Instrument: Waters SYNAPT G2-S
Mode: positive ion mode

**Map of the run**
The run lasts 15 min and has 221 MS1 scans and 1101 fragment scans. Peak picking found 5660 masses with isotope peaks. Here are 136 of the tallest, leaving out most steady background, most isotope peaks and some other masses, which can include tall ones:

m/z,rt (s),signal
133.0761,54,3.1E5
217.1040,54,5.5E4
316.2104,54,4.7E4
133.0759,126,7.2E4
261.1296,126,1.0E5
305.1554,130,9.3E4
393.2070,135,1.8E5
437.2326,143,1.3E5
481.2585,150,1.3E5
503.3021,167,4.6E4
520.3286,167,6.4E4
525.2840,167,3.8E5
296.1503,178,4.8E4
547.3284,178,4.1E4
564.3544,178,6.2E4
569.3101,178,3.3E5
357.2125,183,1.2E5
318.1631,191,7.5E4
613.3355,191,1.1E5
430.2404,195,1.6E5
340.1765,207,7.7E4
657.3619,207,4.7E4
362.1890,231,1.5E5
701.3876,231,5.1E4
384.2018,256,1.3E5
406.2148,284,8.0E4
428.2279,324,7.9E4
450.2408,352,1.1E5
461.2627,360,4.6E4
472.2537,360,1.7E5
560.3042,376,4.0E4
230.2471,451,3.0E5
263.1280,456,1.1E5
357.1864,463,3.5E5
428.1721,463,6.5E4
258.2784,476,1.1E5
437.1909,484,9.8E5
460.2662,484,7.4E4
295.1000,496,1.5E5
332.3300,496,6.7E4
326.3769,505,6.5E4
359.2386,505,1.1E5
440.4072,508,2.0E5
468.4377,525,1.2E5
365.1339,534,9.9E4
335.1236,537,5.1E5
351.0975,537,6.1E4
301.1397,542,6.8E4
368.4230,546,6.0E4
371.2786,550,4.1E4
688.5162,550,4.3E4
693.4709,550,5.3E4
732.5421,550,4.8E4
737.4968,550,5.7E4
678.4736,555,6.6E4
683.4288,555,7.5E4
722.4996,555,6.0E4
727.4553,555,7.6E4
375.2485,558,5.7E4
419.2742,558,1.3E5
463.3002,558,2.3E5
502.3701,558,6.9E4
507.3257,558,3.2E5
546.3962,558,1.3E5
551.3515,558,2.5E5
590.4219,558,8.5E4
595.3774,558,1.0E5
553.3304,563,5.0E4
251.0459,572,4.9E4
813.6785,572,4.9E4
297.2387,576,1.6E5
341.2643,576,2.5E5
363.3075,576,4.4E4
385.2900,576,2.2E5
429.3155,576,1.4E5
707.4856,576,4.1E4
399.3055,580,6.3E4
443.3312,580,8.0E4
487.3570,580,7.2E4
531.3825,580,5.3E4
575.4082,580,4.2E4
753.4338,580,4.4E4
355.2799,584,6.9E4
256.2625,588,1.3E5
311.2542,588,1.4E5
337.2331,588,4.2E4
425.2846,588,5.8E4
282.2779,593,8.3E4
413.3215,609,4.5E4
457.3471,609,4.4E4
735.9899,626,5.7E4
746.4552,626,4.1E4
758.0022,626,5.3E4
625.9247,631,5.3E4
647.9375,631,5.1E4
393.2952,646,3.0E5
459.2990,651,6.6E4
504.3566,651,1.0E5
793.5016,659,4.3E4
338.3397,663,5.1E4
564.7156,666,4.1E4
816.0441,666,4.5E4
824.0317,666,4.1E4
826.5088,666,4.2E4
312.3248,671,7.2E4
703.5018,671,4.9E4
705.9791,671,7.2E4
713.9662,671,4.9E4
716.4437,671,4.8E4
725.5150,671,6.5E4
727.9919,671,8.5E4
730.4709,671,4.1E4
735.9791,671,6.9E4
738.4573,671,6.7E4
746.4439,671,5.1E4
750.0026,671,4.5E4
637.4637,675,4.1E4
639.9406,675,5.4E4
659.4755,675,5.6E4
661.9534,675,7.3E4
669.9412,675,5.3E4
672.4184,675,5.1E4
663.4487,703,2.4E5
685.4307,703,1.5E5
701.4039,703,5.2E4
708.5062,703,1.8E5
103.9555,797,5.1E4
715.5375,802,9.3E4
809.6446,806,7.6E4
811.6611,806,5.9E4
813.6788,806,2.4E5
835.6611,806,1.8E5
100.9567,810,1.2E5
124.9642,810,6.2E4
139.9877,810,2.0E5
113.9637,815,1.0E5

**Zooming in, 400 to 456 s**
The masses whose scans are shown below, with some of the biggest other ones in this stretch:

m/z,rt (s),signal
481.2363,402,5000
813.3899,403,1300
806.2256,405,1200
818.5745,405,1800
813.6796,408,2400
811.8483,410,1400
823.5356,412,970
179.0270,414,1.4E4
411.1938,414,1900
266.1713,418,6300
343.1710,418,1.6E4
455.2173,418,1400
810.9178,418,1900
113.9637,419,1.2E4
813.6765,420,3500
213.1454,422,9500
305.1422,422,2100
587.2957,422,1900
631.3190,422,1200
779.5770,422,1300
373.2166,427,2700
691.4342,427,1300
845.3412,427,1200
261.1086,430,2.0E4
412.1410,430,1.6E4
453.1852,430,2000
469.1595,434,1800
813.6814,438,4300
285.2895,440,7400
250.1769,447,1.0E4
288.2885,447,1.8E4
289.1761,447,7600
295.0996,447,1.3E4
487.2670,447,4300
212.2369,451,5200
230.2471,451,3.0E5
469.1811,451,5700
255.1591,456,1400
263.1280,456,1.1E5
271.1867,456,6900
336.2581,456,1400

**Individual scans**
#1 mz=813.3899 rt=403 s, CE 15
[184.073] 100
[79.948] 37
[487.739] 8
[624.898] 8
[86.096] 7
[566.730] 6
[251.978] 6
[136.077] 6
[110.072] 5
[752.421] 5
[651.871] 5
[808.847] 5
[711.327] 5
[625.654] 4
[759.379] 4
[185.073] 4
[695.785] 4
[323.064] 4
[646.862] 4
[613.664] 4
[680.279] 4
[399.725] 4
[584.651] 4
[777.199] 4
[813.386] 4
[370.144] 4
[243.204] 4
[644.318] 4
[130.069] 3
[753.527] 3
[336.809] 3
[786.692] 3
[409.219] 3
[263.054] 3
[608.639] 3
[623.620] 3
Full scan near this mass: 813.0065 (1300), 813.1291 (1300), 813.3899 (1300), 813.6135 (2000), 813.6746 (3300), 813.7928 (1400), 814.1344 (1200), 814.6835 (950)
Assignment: Not annotated. The spectrum may be mixed.

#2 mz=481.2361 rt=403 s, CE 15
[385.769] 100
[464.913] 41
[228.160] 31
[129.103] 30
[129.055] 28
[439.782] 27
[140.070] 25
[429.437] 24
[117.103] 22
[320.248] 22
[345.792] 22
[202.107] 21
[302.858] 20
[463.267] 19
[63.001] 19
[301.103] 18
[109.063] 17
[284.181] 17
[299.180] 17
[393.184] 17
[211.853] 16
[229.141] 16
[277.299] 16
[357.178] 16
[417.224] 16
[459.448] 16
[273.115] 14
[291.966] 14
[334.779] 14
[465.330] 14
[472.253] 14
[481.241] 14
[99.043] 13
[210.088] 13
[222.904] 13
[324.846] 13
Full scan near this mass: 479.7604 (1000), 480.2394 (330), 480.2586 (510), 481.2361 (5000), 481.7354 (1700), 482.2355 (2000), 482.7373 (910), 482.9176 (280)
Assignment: Losses from the precursor: CH2O2 + H2O to 417.224.

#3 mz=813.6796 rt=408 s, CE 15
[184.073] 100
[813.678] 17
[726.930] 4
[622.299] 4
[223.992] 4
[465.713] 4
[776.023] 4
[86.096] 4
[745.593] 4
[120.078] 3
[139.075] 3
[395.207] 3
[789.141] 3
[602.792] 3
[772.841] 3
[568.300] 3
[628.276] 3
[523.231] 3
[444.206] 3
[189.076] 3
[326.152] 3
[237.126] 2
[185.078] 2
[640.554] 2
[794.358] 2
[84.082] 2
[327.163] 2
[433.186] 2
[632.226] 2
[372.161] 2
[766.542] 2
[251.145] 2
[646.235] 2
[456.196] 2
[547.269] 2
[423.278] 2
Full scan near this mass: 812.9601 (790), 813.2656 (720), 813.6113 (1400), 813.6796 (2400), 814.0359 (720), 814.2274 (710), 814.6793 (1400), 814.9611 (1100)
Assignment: Probably SM 42:2;O2, C47H93N2O6P, as [M+H]+. (p = 0.75) The spectrum may be mixed.
Peak assignments:
m/z 813.678 precursor
m/z 184.073 C5H15NO4P+

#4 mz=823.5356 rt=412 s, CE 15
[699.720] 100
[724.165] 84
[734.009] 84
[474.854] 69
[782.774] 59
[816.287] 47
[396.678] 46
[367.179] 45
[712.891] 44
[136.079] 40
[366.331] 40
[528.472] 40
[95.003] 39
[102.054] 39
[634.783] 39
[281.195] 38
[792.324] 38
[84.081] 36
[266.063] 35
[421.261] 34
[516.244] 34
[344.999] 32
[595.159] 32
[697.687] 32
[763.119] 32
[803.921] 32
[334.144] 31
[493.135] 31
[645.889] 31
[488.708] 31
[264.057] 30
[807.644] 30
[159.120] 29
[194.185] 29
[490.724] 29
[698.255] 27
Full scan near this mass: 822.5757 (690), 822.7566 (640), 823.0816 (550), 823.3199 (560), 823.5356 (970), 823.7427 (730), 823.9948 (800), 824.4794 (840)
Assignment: Not annotated. The spectrum may be mixed.

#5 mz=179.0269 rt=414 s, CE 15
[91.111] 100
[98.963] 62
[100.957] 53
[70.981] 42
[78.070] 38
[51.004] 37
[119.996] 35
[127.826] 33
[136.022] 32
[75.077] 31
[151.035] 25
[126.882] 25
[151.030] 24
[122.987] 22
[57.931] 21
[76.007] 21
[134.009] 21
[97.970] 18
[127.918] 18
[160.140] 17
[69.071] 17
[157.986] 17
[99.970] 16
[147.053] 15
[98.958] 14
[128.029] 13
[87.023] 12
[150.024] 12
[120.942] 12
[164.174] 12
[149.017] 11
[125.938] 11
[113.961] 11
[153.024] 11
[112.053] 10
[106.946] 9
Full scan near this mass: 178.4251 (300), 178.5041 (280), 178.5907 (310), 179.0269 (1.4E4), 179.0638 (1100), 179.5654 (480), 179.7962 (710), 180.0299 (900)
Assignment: Losses from the precursor: CH2O to 149.017, HNCO to 136.022.

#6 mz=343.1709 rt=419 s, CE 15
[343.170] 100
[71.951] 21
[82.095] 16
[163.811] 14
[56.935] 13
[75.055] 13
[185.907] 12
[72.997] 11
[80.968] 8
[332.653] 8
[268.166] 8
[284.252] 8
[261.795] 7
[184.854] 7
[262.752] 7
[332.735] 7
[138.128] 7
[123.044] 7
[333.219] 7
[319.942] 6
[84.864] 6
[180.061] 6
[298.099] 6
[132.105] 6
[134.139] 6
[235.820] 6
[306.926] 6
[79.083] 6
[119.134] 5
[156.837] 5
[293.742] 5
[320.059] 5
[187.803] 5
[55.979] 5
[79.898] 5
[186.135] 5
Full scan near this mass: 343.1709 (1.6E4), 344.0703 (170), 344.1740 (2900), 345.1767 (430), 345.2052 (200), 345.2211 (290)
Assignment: Unknown.

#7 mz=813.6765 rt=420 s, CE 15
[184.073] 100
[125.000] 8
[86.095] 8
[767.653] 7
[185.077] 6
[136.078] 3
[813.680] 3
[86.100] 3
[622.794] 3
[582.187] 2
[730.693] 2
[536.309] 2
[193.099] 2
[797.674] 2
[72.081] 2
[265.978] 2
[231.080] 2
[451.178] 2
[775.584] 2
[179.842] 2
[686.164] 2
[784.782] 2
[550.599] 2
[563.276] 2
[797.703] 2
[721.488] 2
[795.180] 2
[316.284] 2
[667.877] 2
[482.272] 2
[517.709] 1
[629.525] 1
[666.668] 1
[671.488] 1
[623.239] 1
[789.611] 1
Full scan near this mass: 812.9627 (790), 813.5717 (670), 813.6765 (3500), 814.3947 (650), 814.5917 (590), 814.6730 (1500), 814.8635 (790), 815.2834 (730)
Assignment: Likely formula C47H93N2O6P ([M+H]+, ion C47H94N2O6P+). (p = 0.94). Class: Sphingolipids.
Peak assignments:
m/z 813.680 precursor
m/z 184.073 C5H15NO4P+
m/z 125.000 C2H6O4P+

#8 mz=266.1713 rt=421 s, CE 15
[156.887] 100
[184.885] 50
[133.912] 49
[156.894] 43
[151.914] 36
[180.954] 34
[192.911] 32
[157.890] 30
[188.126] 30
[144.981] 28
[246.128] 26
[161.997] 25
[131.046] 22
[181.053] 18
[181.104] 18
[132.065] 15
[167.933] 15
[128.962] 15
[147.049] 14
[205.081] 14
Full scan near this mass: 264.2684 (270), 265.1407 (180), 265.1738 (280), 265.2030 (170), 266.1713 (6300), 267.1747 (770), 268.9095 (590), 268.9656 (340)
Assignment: Losses from the precursor: C6H6 to 188.126.

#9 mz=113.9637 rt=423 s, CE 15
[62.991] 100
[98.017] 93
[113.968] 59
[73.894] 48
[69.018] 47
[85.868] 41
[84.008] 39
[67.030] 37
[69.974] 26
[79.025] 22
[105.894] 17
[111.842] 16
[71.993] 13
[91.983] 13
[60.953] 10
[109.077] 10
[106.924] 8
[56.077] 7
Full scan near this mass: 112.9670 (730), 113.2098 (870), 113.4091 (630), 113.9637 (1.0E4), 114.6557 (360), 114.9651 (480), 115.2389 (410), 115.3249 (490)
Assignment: Losses from the precursor: CO2 to 69.974.

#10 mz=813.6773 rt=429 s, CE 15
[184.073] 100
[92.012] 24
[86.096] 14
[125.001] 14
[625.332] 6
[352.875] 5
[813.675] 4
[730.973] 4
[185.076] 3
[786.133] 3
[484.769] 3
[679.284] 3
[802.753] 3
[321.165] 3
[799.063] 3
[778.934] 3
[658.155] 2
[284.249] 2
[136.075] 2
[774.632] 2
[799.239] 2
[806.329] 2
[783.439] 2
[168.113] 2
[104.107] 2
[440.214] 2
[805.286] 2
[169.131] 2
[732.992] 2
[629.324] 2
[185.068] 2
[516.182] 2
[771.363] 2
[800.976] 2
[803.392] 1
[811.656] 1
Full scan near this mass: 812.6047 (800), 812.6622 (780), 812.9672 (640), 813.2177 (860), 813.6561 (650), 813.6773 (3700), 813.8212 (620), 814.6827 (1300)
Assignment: Likely formula C47H93N2O6P ([M+H]+, ion C47H94N2O6P+). (p = 0.75) The spectrum may be mixed.
Peak assignments:
m/z 184.073 C5H15NO4P+
m/z 125.001 C2H6O4P+
m/z 86.096 C5H12N+

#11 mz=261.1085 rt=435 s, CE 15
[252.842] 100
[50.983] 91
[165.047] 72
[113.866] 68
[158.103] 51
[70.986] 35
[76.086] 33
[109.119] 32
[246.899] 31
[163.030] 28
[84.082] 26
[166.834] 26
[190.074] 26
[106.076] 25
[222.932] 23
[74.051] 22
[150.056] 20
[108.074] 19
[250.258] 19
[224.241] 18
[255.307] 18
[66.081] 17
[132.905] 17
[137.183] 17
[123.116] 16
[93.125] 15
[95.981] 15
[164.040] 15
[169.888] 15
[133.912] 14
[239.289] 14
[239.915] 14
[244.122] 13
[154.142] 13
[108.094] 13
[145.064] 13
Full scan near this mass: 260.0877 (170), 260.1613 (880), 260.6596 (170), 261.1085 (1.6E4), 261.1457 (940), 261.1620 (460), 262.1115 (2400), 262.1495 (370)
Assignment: Not annotated.

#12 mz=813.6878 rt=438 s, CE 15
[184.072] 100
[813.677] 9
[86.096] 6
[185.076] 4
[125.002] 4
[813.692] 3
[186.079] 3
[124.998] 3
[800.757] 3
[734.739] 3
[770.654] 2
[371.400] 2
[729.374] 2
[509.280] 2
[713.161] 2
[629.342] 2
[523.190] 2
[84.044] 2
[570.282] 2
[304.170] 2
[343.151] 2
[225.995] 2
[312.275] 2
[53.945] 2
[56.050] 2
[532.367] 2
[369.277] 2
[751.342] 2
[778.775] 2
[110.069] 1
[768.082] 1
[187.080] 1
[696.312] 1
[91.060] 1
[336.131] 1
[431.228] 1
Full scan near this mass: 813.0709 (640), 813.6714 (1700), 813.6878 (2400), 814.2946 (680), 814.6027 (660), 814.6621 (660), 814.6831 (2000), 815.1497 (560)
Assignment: Ion formula C47H94N2O6P+; adduct and structure open. This scan alone may not settle the call. The spectrum may be mixed.

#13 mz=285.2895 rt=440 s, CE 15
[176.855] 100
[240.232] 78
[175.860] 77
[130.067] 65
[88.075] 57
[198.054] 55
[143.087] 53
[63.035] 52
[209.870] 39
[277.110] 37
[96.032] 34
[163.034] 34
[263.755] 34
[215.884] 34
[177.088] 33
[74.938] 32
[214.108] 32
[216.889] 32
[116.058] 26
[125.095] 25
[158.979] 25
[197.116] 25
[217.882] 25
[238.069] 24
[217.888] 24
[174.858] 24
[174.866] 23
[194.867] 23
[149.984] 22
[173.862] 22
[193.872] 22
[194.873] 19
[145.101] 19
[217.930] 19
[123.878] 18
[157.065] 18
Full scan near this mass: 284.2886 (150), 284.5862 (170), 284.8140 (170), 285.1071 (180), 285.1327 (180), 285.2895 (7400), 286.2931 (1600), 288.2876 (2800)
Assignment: Losses from the precursor: C2H7N to 240.232.

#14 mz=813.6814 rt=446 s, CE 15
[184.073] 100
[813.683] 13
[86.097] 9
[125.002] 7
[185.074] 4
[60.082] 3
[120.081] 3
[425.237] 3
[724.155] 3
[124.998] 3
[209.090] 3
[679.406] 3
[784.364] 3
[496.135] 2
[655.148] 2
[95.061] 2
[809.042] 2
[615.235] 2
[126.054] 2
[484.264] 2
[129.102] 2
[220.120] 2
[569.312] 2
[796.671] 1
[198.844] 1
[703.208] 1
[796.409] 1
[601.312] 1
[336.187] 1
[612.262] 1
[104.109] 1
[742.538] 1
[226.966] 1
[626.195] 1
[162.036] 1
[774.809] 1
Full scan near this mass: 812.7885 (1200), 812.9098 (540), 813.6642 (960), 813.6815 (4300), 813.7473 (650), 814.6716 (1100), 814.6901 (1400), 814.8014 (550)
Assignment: Likely formula C47H93N2O6P ([M+H]+, ion C47H94N2O6P+). (p = 0.94). Class: Sphingolipids.
Peak assignments:
m/z 813.683 precursor
m/z 184.073 C5H15NO4P+
m/z 86.097 C5H12N+

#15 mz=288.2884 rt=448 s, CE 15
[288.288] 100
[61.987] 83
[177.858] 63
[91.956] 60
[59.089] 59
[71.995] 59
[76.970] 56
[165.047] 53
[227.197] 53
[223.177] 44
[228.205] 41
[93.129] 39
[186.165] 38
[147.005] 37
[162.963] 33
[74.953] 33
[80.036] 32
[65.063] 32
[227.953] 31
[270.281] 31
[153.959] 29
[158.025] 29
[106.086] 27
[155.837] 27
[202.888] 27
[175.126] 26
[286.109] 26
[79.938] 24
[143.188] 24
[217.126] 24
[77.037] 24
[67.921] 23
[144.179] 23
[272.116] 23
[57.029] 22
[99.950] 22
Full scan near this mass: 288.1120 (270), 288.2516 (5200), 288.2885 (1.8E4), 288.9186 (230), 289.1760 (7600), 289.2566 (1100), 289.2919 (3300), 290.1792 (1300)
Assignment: Ion formula probably C17H38NO2+. Some main peaks are unassigned, so the spectrum may be mixed.

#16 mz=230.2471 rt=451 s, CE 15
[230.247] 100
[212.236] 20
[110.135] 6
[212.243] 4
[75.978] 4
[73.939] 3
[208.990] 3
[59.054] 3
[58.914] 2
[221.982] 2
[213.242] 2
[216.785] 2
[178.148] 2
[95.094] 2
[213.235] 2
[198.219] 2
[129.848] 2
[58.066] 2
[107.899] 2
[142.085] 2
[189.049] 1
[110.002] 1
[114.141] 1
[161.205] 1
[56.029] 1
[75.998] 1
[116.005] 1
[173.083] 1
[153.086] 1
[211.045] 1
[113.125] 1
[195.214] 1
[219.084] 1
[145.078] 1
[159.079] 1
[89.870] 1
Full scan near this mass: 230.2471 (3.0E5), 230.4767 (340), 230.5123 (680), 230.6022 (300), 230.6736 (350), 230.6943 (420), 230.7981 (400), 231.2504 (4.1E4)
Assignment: Ion formula probably C14H32NO+.

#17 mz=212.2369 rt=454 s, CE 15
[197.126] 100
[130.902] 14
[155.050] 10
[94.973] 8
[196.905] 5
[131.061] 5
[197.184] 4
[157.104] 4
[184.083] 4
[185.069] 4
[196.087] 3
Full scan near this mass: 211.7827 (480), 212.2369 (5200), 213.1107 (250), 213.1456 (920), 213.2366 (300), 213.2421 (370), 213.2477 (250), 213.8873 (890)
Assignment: Elutes with scan 16, whose fragments include this mass, so it may be a piece broken off in the ion source. Without that clue: Ion formula probably C14H30N+. This ion alone may not settle the call. Some main peaks are unassigned, so the spectrum may be mixed.

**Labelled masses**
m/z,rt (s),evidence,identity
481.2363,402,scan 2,unlabelled
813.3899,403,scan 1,unlabelled
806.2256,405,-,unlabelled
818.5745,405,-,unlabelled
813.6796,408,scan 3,"likely SM 42:2;O2, C47H93N2O6P [M+H]+ (the spectrum may be mixed)"
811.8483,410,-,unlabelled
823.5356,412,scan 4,unlabelled
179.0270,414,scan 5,unlabelled
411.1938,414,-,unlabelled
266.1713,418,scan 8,unlabelled
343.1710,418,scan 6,unlabelled
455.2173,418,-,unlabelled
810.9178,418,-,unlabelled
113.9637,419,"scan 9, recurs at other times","unlabelled (perhaps background, or a peak's tail)"
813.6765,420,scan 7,probably C47H93N2O6P [M+H]+
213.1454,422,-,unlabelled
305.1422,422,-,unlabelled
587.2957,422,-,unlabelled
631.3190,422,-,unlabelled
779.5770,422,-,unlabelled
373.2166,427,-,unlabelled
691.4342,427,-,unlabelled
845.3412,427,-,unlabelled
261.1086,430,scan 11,unlabelled
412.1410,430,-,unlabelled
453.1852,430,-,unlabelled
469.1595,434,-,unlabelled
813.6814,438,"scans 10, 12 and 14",probably C47H93N2O6P [M+H]+ (the spectrum may be mixed)
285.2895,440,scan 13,unlabelled
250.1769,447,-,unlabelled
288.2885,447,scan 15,tentatively C17H38NO2+ (the spectrum may be mixed)
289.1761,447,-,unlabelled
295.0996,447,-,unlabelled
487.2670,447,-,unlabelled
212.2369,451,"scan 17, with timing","C14H30N+, probably an in-source fragment of the molecule that gives 230.2471 (tentatively C14H32NO+)"
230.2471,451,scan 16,tentatively C14H32NO+
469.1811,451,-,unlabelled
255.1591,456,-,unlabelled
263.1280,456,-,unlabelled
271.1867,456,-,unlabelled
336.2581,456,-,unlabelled